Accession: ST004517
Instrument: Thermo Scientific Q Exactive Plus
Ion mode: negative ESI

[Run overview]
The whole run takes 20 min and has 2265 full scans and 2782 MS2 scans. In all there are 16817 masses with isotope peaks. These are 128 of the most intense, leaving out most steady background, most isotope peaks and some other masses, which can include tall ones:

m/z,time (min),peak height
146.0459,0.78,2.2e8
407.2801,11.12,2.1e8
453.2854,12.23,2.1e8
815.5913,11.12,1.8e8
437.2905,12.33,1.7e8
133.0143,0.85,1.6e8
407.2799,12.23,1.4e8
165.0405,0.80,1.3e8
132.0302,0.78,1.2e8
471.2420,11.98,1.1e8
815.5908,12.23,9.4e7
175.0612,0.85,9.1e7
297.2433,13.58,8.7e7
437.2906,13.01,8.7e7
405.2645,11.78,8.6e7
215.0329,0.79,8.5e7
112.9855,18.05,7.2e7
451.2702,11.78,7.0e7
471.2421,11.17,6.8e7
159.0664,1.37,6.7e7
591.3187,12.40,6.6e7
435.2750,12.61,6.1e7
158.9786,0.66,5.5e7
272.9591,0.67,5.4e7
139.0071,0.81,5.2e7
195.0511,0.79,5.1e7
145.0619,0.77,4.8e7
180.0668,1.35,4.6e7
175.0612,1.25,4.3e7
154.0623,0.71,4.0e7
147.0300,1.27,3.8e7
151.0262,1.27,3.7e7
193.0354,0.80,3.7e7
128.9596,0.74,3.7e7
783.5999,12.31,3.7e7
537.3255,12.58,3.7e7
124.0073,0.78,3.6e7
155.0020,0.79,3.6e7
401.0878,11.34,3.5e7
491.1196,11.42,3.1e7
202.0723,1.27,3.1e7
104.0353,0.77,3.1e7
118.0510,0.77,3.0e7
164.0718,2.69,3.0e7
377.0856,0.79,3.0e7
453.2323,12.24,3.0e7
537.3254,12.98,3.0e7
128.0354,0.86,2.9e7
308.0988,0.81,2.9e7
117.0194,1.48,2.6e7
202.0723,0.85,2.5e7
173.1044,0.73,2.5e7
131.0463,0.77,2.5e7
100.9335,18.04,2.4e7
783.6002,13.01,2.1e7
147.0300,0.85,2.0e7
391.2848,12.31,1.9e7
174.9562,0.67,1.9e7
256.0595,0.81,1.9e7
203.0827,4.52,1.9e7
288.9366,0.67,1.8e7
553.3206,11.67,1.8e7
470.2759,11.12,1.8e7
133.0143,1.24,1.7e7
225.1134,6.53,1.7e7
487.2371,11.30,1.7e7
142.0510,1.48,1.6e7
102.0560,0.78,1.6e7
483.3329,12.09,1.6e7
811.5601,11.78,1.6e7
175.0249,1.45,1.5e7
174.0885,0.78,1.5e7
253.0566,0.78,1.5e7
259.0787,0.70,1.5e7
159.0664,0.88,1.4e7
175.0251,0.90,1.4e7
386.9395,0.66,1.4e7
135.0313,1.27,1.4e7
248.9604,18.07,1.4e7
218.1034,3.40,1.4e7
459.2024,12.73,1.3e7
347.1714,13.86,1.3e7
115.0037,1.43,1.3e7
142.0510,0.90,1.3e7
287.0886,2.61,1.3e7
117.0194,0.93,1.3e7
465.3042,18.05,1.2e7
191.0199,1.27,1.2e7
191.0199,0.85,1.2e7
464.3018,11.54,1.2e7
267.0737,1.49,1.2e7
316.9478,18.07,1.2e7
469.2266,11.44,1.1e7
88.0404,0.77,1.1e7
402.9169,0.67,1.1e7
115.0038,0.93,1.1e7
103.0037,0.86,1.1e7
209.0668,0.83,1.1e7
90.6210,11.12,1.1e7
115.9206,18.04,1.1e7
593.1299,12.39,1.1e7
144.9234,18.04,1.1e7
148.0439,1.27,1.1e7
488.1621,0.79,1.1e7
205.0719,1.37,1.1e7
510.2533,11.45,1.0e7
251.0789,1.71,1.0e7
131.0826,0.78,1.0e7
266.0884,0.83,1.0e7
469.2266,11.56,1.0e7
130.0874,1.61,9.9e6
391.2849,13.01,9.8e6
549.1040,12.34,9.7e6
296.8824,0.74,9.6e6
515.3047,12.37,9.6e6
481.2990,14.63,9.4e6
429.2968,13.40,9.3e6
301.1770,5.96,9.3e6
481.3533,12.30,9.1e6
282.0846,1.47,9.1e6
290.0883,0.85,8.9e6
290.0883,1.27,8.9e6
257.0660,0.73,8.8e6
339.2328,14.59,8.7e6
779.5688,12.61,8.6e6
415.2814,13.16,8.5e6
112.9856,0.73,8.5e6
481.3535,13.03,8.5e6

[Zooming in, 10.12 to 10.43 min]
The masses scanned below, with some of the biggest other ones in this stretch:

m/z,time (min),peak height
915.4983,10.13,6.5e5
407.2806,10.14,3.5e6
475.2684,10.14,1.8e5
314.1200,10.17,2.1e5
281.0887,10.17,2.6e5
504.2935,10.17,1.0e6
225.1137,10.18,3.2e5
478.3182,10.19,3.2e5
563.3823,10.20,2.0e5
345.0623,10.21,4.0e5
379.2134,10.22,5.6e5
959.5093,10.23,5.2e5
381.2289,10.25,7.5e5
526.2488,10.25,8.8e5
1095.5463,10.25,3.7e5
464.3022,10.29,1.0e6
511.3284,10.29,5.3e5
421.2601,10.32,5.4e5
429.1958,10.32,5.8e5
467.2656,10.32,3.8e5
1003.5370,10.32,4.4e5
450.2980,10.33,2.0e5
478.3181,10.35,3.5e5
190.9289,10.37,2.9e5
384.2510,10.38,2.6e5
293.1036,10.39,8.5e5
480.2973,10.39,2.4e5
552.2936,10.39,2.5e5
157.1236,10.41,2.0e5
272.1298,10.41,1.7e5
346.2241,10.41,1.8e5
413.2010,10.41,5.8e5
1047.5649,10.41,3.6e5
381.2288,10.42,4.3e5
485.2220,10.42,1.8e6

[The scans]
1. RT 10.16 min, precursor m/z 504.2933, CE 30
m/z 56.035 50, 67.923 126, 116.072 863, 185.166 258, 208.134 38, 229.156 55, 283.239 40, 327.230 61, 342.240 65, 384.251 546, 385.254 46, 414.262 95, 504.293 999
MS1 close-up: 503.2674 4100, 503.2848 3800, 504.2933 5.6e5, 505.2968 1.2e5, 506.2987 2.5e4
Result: Tentative composition C23H42N3O9-.
Fragment ions: 116.072 = C5H10NO2-; 185.166 = C10H21N2O-; 208.134 = C12H18NO2-; 229.156 = C11H21N2O3-; 283.239 = C16H31N2O2-; 342.240 = C17H32N3O4- loss of C6H10O5; 384.251 = C19H34N3O5- loss of C4H8O4; 504.293 = C23H42N3O9- precursor

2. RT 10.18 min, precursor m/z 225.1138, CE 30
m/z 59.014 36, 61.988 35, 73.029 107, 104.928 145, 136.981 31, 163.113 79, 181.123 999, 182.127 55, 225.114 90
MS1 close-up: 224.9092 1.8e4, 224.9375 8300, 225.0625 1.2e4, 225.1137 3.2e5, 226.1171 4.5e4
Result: Ion C12H17O4-, likely [M-H]- of C12H18O4; structure open.
Fragment ions: 73.029 = C3H5O2- loss of C9H12O2; 163.113 = C11H15O- loss of CH2O3; 181.123 = C11H17O2- loss of CO2; 225.114 = C12H17O4- precursor
Possible structures for C12H18O4 [M-H]- (probability): 15% 2,9-dimethyldec-5-ynedioic acid, CC(CCC#CCCC(C)C(=O)O)C(=O)O; 85% not listed

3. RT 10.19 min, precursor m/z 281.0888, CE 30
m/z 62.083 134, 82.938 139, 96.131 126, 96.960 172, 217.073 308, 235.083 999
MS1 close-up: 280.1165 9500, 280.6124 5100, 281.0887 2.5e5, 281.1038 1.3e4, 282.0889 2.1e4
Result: Tentative composition C10H17O9-. This scan alone may not settle the call.
Fragment ions: 217.073 = C9H13O6- loss of CH2O2 + H2O; 235.083 = C9H15O7- loss of CH2O2

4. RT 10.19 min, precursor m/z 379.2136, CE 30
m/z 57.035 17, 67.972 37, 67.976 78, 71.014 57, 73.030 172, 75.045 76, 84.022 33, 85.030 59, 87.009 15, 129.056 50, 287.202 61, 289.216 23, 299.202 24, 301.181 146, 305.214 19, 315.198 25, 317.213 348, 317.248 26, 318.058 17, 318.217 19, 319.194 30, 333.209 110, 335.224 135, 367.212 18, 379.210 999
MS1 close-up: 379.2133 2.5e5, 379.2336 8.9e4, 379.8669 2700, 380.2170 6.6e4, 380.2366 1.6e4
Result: Neutral losses: CO2 to 335.224, CH2O2 to 333.209. Tentative formulas, best first: C21H31O6-, score 0.85. Under C21H31O6-: peaks explained: 335.224 C20H31O4-, 317.213 C20H29O3-, 301.181 C19H25O3-, 299.202 C20H27O2-, 289.216 C19H29O2-, 287.202 C19H27O2-, 129.056 C6H9O3-, 87.009 C3H3O3-, 85.030 C4H5O2-, 75.045 C3H7O2-, 73.030 C3H5O2-, 71.014 C3H3O2-, 57.035 C3H5O-.

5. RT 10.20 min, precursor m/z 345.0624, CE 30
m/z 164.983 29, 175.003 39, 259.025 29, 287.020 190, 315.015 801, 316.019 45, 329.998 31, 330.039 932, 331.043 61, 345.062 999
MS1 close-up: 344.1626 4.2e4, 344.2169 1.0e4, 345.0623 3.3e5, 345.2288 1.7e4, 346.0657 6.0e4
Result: Tentatively Axillarin, COc1c(O)cc2oc(-c3ccc(O)c(O)c3)c(OC)c(=O)c2c1O or a related isomer (C17H14O8, [M-H]-).
Fragment ions: 330.039 = C16H10O8-•; 345.062 = C17H13O8- precursor

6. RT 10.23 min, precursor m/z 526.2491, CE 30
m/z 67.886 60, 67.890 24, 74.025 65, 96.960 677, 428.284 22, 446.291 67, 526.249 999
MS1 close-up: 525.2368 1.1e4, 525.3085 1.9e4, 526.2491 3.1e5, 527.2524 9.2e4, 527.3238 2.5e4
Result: Ion C26H40NO8S-, likely [M-H]- of C26H41NO8S; structure open.
Fragment ions: 74.025 = C2H4NO2-; 96.960 = HO4S-; 446.291 = C26H40NO5- loss of SO3; 526.249 = C26H40NO8S- precursor
Possible structures for C26H41NO8S [M-H]- (probability): 23% CC(CCC(=O)NCC(=O)O)C1CCC2C3C(O)C=C4CC(OS(=O)(=O)O)CCC4(C)C3CCC12C; 77% not listed

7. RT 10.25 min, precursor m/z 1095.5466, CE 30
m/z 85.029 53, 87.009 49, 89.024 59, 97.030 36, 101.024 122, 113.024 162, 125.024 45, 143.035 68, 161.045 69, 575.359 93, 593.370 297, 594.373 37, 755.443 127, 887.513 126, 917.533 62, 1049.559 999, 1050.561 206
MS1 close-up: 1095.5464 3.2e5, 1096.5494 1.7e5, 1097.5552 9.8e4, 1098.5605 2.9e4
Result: No confident match or formula.

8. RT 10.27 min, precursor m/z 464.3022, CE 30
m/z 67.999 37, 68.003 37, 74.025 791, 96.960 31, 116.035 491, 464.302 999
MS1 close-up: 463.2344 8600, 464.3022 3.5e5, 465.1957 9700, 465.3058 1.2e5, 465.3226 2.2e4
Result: Ion C26H42NO6-, likely [M-H]- of C26H43NO6; structure open. Likely class: Steroids and steroid derivatives.
Fragment ions: 74.025 = C2H4NO2-; 116.035 = C4H6NO3-; 464.302 = C26H42NO6- precursor
Possible structures for C26H43NO6 [M-H]- (probability): 11% CC(C(O)CC(=O)NCC(=O)O)C1CCC2C3C(O)CC4CC(O)CCC4(C)C3CCC12C (in silico); 89% not listed

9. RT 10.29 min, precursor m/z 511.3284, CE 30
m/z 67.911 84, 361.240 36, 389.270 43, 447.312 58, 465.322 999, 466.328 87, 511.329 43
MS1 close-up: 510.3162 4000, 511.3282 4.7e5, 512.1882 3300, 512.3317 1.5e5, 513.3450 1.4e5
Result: Ion formula C28H47O8-; adduct and structure open.
Fragment ions: 389.270 = C24H37O4- loss of C4H10O4; 447.312 = C27H43O5- loss of CH2O2 + H2O; 465.322 = C27H45O6- loss of CH2O2; 511.329 = C28H47O8- precursor

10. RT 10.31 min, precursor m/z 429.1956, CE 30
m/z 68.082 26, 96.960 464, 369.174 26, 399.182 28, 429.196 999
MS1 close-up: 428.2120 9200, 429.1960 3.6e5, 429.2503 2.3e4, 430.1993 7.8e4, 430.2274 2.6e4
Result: Tentative formulas, best first: C21H33O7S-, score 0.38.

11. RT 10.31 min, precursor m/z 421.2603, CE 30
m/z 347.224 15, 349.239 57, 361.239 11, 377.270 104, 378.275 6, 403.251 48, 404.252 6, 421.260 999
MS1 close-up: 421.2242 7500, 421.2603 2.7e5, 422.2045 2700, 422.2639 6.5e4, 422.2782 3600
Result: Ion formula C24H37O6-; adduct and structure open.
Fragment ions: 347.224 = C21H31O4- loss of C3H6O2; 349.239 = C21H33O4- loss of C3H4O2; 361.239 = C22H33O4- loss of C2H4O2; 377.270 = C23H37O4- loss of CO2; 421.260 = C24H37O6- precursor

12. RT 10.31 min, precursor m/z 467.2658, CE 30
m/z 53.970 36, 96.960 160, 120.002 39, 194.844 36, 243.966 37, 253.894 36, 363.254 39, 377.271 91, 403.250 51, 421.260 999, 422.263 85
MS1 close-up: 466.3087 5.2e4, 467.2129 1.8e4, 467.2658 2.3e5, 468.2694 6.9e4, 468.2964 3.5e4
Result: Tentative composition C25H39O8-.
Fragment ions: 421.260 = C24H37O6- loss of CH2O2

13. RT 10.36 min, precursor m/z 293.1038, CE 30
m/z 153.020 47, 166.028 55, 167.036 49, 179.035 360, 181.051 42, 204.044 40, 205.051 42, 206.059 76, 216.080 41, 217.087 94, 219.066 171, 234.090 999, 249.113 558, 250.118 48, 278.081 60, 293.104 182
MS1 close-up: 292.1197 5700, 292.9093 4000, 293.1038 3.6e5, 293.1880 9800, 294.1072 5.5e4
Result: Ion formula C15H17O6-; adduct and structure open.
Fragment ions: 153.020 = C7H5O4- loss of C8H12O2; 167.036 = C8H7O4- loss of C7H10O2; 179.035 = C9H7O4- loss of C6H10O2; 181.051 = C9H9O4- loss of C6H8O2; 205.051 = C11H9O4- loss of C4H8O2; 217.087 = C13H13O3- loss of C2H4O3; 219.066 = C12H11O4- loss of C3H6O2; 234.090 = C13H14O4-•; 249.113 = C14H17O4- loss of CO2; 293.104 = C15H17O6- precursor

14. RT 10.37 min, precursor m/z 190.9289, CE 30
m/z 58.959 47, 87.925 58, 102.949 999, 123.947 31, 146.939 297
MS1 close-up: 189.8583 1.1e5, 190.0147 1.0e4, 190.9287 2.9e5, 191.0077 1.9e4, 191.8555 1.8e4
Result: Likely inorganic or metal-containing ion.

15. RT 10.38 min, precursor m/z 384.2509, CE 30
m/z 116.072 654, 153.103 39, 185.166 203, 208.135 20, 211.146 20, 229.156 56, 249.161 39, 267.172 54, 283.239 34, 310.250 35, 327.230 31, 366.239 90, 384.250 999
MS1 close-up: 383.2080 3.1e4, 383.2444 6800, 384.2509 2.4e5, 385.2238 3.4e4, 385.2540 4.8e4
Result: Ion C19H34N3O5-, likely [M-H]- of C19H35N3O5; structure open.
Fragment ions: 116.072 = C5H10NO2-; 153.103 = C8H13N2O-; 185.166 = C10H21N2O- loss of C9H13NO4; 229.156 = C11H21N2O3- loss of C8H13NO2; 249.161 = C14H21N2O2- loss of C5H13NO3; 267.172 = C14H23N2O3- loss of C5H11NO2; 283.239 = C16H31N2O2- loss of C3H3NO3; 310.250 = C17H32N3O2- loss of C2H2O3; 366.239 = C19H32N3O4- loss of H2O; 384.250 = C19H34N3O5- precursor

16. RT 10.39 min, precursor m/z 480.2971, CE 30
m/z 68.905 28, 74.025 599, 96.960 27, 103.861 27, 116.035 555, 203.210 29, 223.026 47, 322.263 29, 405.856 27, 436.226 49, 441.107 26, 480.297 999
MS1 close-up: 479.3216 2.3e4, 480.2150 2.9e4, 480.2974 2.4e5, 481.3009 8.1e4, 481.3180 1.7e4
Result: Tentative composition C26H42NO7-. Likely class: Steroids and steroid derivatives.
Fragment ions: 74.025 = C2H4NO2-; 116.035 = C4H6NO3-; 480.297 = C26H42NO7- precursor
Possible structures for C26H43NO7 [M-H]- (probability): 13% CC(CCC(=O)NCC(=O)O)C1CCC2C3C(O)CC4C(O)C(O)CCC4(C)C3CC(O)C12C; 5% CC(CCC(=O)NCC(=O)O)C1CCC2C3C(O)C(O)C4CC(O)CCC4(C)C3CC(O)C12C (in silico); 82% not listed

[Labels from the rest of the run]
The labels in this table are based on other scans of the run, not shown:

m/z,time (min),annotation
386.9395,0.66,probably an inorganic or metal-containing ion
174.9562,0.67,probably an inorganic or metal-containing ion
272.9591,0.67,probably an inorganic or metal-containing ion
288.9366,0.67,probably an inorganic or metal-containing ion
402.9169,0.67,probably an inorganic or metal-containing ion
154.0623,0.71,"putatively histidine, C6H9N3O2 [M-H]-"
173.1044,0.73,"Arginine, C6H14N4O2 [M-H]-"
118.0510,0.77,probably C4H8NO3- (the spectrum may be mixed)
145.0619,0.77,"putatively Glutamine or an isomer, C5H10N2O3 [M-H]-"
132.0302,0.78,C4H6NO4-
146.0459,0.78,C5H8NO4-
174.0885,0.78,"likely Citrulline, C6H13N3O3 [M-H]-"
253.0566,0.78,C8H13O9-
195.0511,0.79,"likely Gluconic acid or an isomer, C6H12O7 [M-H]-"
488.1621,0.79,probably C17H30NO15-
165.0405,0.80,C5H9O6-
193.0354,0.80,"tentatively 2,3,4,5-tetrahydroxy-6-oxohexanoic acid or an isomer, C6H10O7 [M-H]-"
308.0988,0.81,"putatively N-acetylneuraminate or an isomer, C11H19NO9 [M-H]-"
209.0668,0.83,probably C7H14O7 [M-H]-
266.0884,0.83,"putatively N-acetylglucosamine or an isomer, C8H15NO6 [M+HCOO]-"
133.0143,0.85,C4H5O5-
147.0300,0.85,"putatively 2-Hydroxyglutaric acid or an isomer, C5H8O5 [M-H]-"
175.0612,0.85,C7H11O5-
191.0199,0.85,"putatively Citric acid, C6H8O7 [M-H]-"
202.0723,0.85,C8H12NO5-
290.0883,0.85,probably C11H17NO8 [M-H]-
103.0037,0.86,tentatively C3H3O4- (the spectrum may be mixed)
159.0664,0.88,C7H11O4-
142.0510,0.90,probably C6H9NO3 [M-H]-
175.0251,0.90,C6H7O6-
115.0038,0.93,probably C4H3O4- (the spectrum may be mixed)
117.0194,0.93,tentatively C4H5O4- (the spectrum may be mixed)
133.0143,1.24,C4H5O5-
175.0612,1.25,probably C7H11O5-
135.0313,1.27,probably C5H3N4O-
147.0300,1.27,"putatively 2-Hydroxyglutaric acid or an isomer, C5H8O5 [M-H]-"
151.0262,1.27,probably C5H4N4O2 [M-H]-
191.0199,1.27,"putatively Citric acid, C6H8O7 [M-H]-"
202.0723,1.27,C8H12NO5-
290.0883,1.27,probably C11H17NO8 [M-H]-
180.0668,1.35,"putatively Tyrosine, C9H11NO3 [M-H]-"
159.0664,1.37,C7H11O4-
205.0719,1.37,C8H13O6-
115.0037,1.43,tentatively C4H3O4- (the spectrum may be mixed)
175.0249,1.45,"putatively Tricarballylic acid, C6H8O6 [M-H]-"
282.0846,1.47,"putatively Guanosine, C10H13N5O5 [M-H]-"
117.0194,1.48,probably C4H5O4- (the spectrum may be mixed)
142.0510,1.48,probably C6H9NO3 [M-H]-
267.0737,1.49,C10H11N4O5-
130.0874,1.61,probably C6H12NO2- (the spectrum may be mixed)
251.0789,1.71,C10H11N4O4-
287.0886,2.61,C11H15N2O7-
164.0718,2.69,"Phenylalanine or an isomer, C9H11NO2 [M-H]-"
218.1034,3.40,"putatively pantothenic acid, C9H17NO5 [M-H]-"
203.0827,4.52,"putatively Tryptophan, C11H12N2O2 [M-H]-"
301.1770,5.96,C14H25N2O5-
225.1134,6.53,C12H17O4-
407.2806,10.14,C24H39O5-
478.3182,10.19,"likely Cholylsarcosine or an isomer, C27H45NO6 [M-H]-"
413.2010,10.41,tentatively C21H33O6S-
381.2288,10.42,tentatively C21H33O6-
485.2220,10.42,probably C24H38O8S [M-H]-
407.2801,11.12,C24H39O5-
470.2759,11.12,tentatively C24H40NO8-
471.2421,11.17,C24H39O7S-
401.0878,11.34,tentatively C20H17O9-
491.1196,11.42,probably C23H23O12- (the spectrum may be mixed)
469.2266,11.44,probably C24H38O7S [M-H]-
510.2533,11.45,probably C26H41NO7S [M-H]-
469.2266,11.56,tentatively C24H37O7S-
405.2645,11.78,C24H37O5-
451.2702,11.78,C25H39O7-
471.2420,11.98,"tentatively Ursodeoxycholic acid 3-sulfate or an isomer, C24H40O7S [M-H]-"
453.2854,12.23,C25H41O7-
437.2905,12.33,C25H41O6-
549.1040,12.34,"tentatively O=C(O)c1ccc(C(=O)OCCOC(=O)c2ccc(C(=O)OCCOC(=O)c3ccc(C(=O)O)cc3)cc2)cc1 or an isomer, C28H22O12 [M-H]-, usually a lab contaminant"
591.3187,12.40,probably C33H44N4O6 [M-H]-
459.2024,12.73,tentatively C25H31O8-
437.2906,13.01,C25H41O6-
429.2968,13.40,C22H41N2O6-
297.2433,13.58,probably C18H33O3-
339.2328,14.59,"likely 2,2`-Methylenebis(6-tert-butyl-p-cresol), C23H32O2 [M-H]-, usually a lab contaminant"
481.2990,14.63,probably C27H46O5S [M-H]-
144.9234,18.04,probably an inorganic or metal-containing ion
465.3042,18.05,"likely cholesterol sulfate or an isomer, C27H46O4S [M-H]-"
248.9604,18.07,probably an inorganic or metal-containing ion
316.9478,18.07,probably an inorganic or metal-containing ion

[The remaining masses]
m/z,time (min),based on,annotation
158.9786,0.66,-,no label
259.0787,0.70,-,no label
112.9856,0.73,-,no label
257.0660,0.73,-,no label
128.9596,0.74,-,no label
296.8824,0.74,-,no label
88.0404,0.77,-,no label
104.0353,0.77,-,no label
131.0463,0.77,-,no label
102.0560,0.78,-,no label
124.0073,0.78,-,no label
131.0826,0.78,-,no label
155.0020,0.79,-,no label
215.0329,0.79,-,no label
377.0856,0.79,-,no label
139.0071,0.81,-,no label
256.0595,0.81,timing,probably [M+Cl]- of the molecule that gives 266.0884 (putatively N-acetylglucosamine or an isomer)
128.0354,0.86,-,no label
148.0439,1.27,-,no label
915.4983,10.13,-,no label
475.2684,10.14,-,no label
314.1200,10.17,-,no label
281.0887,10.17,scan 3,tentatively C10H17O9-
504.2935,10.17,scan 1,tentatively C23H42N3O9-
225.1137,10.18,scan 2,probably C12H18O4 [M-H]-
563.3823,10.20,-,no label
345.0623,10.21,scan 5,"tentatively Axillarin or an isomer, C17H14O8 [M-H]-"
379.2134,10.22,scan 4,no label
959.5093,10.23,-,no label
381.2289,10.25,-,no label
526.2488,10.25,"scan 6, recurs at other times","probably C26H41NO8S [M-H]- (perhaps background, or a peak's tail)"
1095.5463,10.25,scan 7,no label
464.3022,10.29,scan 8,probably C26H43NO6 [M-H]-
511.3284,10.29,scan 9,C28H47O8-
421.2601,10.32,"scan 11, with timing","C24H37O6-, probably an in-source fragment of the molecule that gives 467.2656 (tentatively C25H39O8-)"
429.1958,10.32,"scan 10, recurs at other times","no label (perhaps background, or a peak's tail)"
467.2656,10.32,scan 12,tentatively C25H39O8-
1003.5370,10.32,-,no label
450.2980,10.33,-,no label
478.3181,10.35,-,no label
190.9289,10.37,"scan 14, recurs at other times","probably an inorganic or metal-containing ion (perhaps background, or a peak's tail)"
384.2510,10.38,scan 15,probably C19H35N3O5 [M-H]-
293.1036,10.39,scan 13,C15H17O6-
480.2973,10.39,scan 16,tentatively C26H42NO7-
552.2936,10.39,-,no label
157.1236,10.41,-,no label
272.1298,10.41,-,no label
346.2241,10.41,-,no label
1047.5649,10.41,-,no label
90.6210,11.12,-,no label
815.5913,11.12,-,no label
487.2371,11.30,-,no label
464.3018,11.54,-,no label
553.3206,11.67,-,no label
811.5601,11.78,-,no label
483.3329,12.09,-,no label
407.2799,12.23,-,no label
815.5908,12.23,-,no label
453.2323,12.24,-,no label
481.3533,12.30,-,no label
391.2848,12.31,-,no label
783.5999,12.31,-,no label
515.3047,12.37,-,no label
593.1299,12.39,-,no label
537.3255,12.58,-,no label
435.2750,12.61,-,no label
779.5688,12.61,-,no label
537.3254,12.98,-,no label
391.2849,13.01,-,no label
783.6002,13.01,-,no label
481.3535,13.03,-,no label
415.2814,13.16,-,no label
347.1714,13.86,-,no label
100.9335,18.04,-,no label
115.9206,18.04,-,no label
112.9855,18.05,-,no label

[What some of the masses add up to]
- At 0.83 min, 2 masses probably come from one molecule, putatively N-acetylglucosamine or an isomer (C8H15NO6): 266.0884 [M+HCOO]- and 256.0595 [M+Cl]-.